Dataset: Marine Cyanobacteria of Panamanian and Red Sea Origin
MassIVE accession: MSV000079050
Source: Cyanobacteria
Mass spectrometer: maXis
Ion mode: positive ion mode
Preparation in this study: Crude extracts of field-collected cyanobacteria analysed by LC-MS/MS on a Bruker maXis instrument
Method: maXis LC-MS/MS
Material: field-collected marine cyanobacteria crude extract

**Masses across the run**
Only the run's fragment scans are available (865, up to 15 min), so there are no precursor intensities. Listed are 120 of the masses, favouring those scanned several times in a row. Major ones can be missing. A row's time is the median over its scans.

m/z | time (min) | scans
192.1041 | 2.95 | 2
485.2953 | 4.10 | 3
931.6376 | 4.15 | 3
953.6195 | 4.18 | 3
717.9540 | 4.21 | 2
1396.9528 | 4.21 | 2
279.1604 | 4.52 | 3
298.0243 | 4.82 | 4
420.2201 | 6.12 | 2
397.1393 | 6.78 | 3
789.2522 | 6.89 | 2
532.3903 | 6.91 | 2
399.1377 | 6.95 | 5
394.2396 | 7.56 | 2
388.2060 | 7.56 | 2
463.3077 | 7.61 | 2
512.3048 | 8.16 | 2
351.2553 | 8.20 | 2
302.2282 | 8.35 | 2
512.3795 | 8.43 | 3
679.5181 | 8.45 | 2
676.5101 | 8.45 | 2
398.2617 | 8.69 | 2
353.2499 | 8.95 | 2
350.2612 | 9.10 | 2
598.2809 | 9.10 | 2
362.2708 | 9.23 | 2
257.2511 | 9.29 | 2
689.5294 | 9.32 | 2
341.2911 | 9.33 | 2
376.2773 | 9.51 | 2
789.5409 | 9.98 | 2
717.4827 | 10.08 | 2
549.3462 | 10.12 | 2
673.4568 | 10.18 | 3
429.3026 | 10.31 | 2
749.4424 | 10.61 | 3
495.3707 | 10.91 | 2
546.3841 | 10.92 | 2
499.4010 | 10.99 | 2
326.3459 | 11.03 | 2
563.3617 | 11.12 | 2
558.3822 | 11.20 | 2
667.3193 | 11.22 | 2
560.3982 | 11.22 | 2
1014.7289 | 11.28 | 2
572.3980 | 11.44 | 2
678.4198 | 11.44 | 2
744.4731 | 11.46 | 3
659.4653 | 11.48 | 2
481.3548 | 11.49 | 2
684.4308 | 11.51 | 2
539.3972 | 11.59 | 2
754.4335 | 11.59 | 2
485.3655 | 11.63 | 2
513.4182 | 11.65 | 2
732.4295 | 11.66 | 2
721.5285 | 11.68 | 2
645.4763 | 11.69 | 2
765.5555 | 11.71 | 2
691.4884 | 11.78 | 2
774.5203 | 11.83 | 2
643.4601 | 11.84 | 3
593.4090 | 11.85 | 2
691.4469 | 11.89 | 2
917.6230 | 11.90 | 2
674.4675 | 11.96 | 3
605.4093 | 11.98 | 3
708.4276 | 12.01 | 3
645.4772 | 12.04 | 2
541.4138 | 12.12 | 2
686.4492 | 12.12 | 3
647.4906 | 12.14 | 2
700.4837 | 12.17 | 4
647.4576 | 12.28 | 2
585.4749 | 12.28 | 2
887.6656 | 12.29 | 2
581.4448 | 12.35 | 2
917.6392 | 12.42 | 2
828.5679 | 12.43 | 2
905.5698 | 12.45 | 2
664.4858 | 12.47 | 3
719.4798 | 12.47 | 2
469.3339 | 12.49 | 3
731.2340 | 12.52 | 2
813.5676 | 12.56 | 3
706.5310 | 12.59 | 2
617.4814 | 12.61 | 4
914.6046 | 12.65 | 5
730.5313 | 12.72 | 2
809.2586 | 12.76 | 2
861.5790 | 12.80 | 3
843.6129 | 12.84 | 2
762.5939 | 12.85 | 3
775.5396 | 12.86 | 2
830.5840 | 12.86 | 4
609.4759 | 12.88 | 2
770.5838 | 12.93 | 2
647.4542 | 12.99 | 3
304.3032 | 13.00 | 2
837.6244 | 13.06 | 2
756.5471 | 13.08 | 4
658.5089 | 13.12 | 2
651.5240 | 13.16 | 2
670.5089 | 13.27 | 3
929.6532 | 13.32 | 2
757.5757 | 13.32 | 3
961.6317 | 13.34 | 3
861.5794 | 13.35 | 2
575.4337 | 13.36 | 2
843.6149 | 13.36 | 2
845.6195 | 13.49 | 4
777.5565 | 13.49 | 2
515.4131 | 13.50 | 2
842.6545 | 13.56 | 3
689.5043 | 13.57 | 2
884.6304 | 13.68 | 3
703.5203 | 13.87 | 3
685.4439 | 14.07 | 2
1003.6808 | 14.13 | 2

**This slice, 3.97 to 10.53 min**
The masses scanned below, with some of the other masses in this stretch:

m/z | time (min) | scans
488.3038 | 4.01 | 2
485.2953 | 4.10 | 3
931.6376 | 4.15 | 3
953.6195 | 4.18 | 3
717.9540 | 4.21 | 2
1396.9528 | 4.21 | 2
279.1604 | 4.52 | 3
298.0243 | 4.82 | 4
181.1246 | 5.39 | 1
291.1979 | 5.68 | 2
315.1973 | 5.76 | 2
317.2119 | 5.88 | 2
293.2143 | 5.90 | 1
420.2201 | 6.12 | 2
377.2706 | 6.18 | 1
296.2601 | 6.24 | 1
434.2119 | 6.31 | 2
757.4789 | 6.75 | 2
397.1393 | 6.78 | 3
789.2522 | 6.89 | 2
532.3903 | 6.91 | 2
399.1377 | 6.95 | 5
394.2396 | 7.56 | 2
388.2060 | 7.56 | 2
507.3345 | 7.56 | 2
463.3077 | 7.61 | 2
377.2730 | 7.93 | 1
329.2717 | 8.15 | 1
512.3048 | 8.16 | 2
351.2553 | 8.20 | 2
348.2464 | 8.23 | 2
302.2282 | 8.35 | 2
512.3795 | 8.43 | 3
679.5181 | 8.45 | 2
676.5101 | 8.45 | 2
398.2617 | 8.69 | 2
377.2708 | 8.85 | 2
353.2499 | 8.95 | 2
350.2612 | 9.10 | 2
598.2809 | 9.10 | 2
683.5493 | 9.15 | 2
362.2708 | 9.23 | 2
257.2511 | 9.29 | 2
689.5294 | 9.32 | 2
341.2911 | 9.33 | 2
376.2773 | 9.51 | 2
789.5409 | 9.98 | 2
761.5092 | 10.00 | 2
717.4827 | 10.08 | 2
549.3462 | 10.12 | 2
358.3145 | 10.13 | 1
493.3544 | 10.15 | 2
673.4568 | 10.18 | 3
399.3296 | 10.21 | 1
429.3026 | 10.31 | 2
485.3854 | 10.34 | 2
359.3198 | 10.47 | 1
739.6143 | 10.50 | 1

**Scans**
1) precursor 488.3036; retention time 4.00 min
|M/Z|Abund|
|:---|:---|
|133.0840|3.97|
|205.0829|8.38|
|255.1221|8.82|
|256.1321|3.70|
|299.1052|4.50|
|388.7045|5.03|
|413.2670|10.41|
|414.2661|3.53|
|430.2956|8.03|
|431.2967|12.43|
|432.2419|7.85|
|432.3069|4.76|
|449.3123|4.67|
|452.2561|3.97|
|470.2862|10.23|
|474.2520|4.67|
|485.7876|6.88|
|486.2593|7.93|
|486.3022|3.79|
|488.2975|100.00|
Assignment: Ion formula probably C26H43NNaO6+. A better scan would help confirm this.
Annotated peaks:
- 205.0829 = C10H14NaO3+
- 413.2670 = C24H38NaO4+ loss of C2H5NO2
- 470.2862 = C26H41NNaO5+ loss of H2O
- 488.2975 = precursor

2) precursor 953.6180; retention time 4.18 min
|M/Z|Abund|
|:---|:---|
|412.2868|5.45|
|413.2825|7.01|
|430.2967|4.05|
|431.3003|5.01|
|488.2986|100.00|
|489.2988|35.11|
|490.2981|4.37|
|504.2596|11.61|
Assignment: Ion formula C52H86N2NaO12+; adduct and structure open. A better scan would help confirm this.

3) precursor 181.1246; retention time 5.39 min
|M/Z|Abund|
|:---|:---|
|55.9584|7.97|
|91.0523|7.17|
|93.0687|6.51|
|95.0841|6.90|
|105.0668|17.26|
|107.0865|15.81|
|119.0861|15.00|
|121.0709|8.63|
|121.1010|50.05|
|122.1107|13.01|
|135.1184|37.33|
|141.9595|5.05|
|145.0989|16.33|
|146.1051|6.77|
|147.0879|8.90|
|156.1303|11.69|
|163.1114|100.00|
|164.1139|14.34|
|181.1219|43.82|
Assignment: Ion formula probably C11H17O2+.
Ranked candidates for C11H16O2 [M+H]+:
- 0.23 Dihydroactinidiolide, CC1(C)CCCC2(C)OC(=O)C=C12
- 0.07 COC(=O)CC1(C)C2C=CCCC21
- 0.04 3a,7a-dimethyl-3,5,6,7-tetrahydro-2H-indene-1,4-dione, CC12CCCC(=O)C1(C)CCC2=O
- 0.66 other
Annotated peaks:
- 91.0523 = C7H7+ loss of C4H10O2
- 93.0687 = C7H9+ loss of C4H8O2
- 95.0841 = C7H11+ loss of C4H6O2
- 107.0865 = C8H11+ loss of C3H6O2
- 119.0861 = C9H11+ loss of C2H6O2
- 121.1010 = C9H13+ loss of C2H4O2
- 135.1184 = C10H15+ loss of CH2O2
- 163.1114 = C11H15O+ loss of H2O
- 181.1219 = precursor

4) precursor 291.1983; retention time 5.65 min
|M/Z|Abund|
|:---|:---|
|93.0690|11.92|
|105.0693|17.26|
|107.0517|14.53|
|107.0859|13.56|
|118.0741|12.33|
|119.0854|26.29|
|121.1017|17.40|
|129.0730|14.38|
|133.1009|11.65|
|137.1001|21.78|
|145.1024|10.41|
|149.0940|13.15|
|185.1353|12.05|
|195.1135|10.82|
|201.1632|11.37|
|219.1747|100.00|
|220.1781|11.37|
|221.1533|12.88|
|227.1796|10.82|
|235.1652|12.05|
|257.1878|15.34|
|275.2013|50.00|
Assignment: Ion formula probably C18H27O3+.
Ranked candidates for C18H26O3 [M+H]+:
- 0.28 oxabolone, CC12CCC3C4CCC(=O)C(O)=C4CCC3C1CCC2O
- 0.72 other
Annotated peaks:
- 93.0690 = C7H9+
- 105.0693 = C8H9+
- 107.0859 = C8H11+
- 119.0854 = C9H11+
- 121.1017 = C9H13+
- 133.1009 = C10H13+
- 145.1024 = C11H13+
- 201.1632 = C15H21+ loss of C3H6O3
- 219.1747 = C15H23O+ loss of C3H4O2
- 221.1533 = C14H21O2+ loss of C4H6O
- 227.1796 = C17H23+ loss of CH2O2 + H2O

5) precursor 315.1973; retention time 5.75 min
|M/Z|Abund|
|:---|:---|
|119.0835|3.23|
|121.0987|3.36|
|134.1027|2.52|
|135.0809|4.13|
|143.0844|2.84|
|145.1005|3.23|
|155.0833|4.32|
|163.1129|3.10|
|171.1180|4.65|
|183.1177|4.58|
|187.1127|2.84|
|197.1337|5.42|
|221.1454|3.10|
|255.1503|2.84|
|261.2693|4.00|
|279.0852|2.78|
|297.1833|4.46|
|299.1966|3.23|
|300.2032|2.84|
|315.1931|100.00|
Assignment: Ion formula probably C20H27O3+.
Ranked candidates for C20H26O3 [M+H]+:
- 0.28 Momilactone A, C=CC1(C)CCC2C(=CC3OC(=O)C4(C)C(=O)CCC2(C)C34)C1
- 0.06 CCC1CC1C1OC(=O)CCCC=CCC#CC2C1CC1OC12
- 0.66 other
Annotated peaks:
- 135.0809 = C9H11O+
- 143.0844 = C11H11+
- 145.1005 = C11H13+
- 163.1129 = C11H15O+
- 171.1180 = C13H15+
- 183.1177 = C14H15+
- 187.1127 = C13H15O+
- 197.1337 = C15H17+
- 297.1833 = C20H25O2+ loss of H2O
- 315.1931 = precursor

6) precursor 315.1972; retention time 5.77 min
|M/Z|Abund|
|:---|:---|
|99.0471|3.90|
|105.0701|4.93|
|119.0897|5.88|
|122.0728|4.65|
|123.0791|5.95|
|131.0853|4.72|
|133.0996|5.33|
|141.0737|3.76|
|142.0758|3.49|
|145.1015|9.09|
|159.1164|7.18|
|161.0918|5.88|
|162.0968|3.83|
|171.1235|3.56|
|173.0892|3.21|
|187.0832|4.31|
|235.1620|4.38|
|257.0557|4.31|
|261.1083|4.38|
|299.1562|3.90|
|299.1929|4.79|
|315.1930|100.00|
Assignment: Ion formula probably C20H27O3+.

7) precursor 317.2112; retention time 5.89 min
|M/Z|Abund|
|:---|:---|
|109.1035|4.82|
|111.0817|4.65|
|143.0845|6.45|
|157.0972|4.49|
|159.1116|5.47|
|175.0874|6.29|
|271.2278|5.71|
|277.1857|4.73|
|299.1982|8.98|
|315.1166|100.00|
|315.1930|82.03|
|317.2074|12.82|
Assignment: Ion formula probably C20H29O3+. A better scan would help confirm this.

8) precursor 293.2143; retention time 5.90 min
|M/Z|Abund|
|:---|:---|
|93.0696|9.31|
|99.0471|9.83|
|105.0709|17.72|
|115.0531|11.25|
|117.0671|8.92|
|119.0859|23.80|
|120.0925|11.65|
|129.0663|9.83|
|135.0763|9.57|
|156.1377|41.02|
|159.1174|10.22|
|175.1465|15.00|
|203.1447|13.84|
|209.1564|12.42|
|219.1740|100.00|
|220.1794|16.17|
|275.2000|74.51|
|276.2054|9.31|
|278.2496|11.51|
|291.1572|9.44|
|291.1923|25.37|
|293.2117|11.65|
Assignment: Ion formula probably C18H29O3+.
Annotated peaks:
- 93.0696 = C7H9+
- 105.0709 = C8H9+
- 115.0531 = C9H7+
- 119.0859 = C9H11+
- 159.1174 = C12H15+
- 175.1465 = C13H19+
- 203.1447 = C14H19O+ loss of C4H10O2
- 219.1740 = C15H23O+ loss of C3H6O2
- 275.2000 = C18H27O2+ loss of H2O
- 293.2117 = precursor

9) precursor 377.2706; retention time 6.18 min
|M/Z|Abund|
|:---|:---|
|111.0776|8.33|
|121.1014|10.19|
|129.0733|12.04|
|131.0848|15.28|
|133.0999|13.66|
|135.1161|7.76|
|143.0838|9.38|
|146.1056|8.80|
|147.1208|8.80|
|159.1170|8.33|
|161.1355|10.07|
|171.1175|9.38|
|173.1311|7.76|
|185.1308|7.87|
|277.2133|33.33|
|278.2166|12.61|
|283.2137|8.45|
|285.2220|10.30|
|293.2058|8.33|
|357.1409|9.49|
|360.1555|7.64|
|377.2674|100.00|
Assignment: Ion formula probably C23H37O4+.

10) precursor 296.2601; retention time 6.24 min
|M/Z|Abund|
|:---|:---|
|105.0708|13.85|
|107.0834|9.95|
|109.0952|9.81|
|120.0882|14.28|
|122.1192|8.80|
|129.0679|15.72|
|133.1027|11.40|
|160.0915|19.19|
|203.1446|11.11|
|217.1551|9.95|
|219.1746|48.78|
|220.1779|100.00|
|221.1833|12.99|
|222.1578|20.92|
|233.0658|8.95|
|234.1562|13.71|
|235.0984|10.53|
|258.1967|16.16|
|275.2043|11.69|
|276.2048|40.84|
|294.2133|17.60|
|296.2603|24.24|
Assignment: Ion formula probably C18H34NO2+. Some main peaks are unassigned, so the spectrum may be mixed.

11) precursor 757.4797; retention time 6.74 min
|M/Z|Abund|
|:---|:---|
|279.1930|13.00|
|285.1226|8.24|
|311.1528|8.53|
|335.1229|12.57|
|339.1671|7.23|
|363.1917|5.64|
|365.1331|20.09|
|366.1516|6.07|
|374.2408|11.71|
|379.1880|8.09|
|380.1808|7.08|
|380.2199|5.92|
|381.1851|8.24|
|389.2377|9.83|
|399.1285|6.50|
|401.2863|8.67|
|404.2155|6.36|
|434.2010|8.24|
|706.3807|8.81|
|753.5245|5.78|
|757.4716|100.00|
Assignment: Ion formula probably C38H70NaO13+. This ion alone may not settle the call.
Annotated peaks:
- 311.1528 = C16H23O6+
- 339.1671 = C14H27O9+
- 757.4716 = precursor

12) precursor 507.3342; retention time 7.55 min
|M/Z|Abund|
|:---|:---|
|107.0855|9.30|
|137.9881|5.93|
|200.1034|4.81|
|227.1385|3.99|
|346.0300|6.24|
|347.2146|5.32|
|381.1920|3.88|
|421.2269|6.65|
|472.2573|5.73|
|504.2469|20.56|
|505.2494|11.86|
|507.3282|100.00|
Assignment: Ion formula C29H47O7+; adduct and structure open. A better scan would help confirm this.

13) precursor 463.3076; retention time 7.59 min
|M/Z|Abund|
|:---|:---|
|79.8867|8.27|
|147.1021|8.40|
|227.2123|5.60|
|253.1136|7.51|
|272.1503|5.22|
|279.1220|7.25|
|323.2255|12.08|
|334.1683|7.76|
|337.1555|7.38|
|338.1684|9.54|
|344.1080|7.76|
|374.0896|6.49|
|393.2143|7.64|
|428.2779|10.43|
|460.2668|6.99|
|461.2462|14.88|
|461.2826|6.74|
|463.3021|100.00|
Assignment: Ion formula probably C27H43O6+. A better scan would help confirm this.

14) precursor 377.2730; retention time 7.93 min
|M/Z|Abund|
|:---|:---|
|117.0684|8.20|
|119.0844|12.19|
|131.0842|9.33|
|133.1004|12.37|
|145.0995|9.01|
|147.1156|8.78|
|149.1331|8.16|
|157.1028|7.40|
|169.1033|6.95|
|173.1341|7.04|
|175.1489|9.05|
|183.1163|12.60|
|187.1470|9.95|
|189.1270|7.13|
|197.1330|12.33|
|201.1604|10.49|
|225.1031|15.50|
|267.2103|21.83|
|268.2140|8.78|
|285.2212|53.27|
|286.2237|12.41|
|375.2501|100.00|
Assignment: Ion formula C23H37O4+; adduct and structure open.

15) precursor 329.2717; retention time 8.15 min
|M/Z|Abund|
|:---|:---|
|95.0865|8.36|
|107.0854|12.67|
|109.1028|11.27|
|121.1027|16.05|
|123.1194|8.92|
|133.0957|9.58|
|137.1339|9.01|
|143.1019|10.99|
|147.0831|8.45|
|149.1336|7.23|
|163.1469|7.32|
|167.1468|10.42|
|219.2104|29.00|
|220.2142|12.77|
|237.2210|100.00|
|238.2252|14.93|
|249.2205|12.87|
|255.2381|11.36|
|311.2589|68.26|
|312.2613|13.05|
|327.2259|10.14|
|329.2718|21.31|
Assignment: Probably MG 16:1, C19H36O4, as [M+H]+.
Annotated peaks:
- 95.0865 = C7H11+
- 107.0854 = C8H11+
- 109.1028 = C8H13+
- 121.1027 = C9H13+
- 137.1339 = C10H17+
- 149.1336 = C11H17+
- 163.1469 = C12H19+
- 219.2104 = C16H27+
- 237.2210 = C16H29O+ loss of C3H8O3
- 249.2205 = C17H29O+
- 311.2589 = C19H35O3+ loss of H2O
- 329.2718 = precursor

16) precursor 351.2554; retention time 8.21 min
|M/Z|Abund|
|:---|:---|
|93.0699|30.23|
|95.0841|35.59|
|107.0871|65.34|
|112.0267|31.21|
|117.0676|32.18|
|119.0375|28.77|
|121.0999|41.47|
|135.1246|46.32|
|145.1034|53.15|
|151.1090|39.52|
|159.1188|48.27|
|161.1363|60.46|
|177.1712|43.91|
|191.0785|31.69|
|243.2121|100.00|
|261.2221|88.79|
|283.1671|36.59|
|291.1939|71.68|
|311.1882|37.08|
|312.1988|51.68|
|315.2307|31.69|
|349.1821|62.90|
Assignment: Elutes with scan 15, and the two masses fit one molecule, C19H36O4, as [M+H]+ there and [M+Na]+ here. Going by this scan only: Ion formula probably C21H35O4+.

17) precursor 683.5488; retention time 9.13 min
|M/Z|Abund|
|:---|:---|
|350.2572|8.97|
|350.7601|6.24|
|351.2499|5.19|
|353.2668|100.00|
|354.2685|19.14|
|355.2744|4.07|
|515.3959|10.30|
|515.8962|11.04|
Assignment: Ion formula C38H76NaO8+; adduct and structure open. A better scan would help confirm this.

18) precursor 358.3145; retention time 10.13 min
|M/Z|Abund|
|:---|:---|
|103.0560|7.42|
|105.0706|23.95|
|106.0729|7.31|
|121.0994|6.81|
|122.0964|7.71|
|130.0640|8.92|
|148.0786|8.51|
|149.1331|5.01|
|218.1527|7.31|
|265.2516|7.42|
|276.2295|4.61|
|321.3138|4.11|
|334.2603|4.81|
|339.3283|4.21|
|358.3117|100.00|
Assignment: Likely formula C24H39NO ([M+H]+, ion C24H40NO+). A better scan would help confirm this.
Ranked candidates for C24H41NO2 [M+H-H2O]+:
- 0.12 9-hydroxy-N-(2-phenylethyl)hexadecanamide, CCCCCCCC(O)CCCCCCCC(=O)NCCc1ccccc1
- 0.88 other
Annotated peaks:
- 103.0560 = C8H7+
- 105.0706 = C8H9+
- 121.0994 = C9H13+
- 122.0964 = C8H12N+
- 130.0640 = C9H8N+
- 149.1331 = C11H17+
- 218.1527 = C14H20NO+
- 265.2516 = C18H33O+ loss of C6H7N
- 276.2295 = C18H30NO+ loss of C6H10
- 358.3117 = precursor

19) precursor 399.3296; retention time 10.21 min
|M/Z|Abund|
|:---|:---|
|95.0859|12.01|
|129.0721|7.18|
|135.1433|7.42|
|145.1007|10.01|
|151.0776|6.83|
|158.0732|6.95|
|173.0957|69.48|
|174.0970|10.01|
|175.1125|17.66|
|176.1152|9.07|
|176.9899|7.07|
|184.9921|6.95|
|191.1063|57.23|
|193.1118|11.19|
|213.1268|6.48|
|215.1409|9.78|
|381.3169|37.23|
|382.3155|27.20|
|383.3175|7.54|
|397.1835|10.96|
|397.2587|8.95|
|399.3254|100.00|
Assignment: Ion formula probably C27H43O2+.
Ranked candidates:
- 0.16 5alpha,8alpha-epidioxycholest-6-en-3beta-ol, CC(C)CCCC(C)C1CCC2C1(C)CCC1C23C=CC2(CC(O)CCC12C)OO3 as [M+H-H2O]+
- 0.08 CC1=C(C=CC2=CCCC3(C)C2CCC3C(C)CCCC(C)C)CC(O)CC1=O as [M+H]+
- 0.04 CC(C)CCCC(C)C1CCC2C3=C(CCC21C)C1(C)CCC(=O)C2OC21CC3 as [M+H]+
- 0.72 other
Annotated peaks:
- 95.0859 = C7H11+
- 145.1007 = C11H13+
- 173.0957 = C12H13O+
- 175.1125 = C12H15O+
- 191.1063 = C12H15O2+
- 213.1268 = C15H17O+
- 215.1409 = C15H19O+
- 381.3169 = C27H41O+ loss of H2O
- 399.3254 = precursor

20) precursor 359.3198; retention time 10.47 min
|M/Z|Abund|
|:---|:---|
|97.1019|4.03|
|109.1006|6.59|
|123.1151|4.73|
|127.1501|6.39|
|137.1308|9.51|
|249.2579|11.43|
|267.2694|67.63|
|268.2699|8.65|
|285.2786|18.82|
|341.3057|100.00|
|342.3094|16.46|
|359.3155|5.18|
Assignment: Probably MG 18:0, C21H42O4, as [M+H]+.
Annotated peaks:
- 97.1019 = C7H13+
- 109.1006 = C8H13+
- 123.1151 = C9H15+
- 127.1501 = C9H19+
- 137.1308 = C10H17+
- 249.2579 = C18H33+
- 267.2694 = C18H35O+ loss of C3H8O3
- 285.2786 = C18H37O2+ loss of C3H6O2
- 341.3057 = C21H41O3+ loss of H2O
- 359.3155 = precursor

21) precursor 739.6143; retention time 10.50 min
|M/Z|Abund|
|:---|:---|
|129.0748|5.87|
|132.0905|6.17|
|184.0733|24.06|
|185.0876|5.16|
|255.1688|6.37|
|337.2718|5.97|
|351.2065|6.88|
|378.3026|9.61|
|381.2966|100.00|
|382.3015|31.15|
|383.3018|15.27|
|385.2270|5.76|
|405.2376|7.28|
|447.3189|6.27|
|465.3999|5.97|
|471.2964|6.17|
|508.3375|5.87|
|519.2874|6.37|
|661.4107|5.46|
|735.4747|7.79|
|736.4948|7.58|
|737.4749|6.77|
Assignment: Elutes with scan 20, and the two masses fit one molecule, C21H42O4, as [M+H]+ there and [2M+Na]+ here. A weak lead: MG 18:0, C21H42O4, [2M+Na]+. This ion alone may not settle the call.
Annotated peaks:
- 471.2964 = C23H44NaO8+

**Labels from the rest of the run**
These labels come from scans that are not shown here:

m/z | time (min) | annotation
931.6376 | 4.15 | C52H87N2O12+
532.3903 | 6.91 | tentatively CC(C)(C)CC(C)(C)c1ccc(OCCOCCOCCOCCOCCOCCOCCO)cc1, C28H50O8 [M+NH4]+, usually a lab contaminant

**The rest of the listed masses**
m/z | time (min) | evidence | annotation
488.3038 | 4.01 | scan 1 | tentatively C26H43NNaO6+
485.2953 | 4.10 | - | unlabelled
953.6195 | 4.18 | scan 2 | probably C52H86N2NaO12+
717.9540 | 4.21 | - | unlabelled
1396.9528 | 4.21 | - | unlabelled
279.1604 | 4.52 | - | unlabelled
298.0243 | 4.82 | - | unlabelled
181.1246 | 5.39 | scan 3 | tentatively C11H17O2+
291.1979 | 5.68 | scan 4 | tentatively C18H27O3+
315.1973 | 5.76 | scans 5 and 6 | tentatively C20H27O3+
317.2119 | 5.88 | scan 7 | tentatively C20H29O3+
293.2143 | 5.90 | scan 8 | tentatively C18H29O3+
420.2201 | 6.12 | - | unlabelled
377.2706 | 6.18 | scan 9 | tentatively C23H37O4+
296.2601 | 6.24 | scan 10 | tentatively C18H34NO2+ (the spectrum may be mixed)
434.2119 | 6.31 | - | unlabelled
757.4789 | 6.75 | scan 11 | tentatively C38H70NaO13+
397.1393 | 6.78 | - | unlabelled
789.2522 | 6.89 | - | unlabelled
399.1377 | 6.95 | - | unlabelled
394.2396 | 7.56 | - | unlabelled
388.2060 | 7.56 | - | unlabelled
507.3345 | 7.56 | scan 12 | probably C29H47O7+, in a PEG-type series, so probably a contaminant
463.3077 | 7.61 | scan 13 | tentatively C27H43O6+, in a PEG-type series, so probably a contaminant
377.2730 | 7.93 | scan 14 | probably C23H37O4+
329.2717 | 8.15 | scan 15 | likely MG 16:1, C19H36O4 [M+H]+
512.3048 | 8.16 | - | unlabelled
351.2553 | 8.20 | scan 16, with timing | tentatively C21H35O4+, though it may just be [M+Na]+ of the molecule that gives 329.2717 (likely MG 16:1)
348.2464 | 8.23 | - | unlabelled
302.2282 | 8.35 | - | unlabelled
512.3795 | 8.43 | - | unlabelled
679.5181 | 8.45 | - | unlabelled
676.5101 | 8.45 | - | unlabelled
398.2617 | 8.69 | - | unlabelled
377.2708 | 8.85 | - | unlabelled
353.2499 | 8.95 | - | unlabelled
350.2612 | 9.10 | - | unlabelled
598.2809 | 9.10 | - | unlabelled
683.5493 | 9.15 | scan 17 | probably C38H76NaO8+
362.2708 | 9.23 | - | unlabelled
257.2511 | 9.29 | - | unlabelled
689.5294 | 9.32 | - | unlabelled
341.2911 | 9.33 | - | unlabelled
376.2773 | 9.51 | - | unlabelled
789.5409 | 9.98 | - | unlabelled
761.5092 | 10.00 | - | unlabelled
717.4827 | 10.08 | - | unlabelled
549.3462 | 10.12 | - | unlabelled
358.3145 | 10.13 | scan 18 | probably C24H39NO [M+H]+
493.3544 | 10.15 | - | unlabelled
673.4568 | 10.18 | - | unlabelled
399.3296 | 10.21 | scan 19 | tentatively C27H43O2+
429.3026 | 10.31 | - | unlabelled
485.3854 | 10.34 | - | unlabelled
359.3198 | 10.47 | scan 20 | likely MG 18:0, C21H42O4 [M+H]+
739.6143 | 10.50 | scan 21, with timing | probably [2M+Na]+ of the molecule that gives 359.3198 (likely MG 18:0)

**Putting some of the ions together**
- At 10.47 min, 2 masses probably come from one molecule, likely MG 18:0 (C21H42O4): 359.3198 [M+H]+ and 739.6143 [2M+Na]+.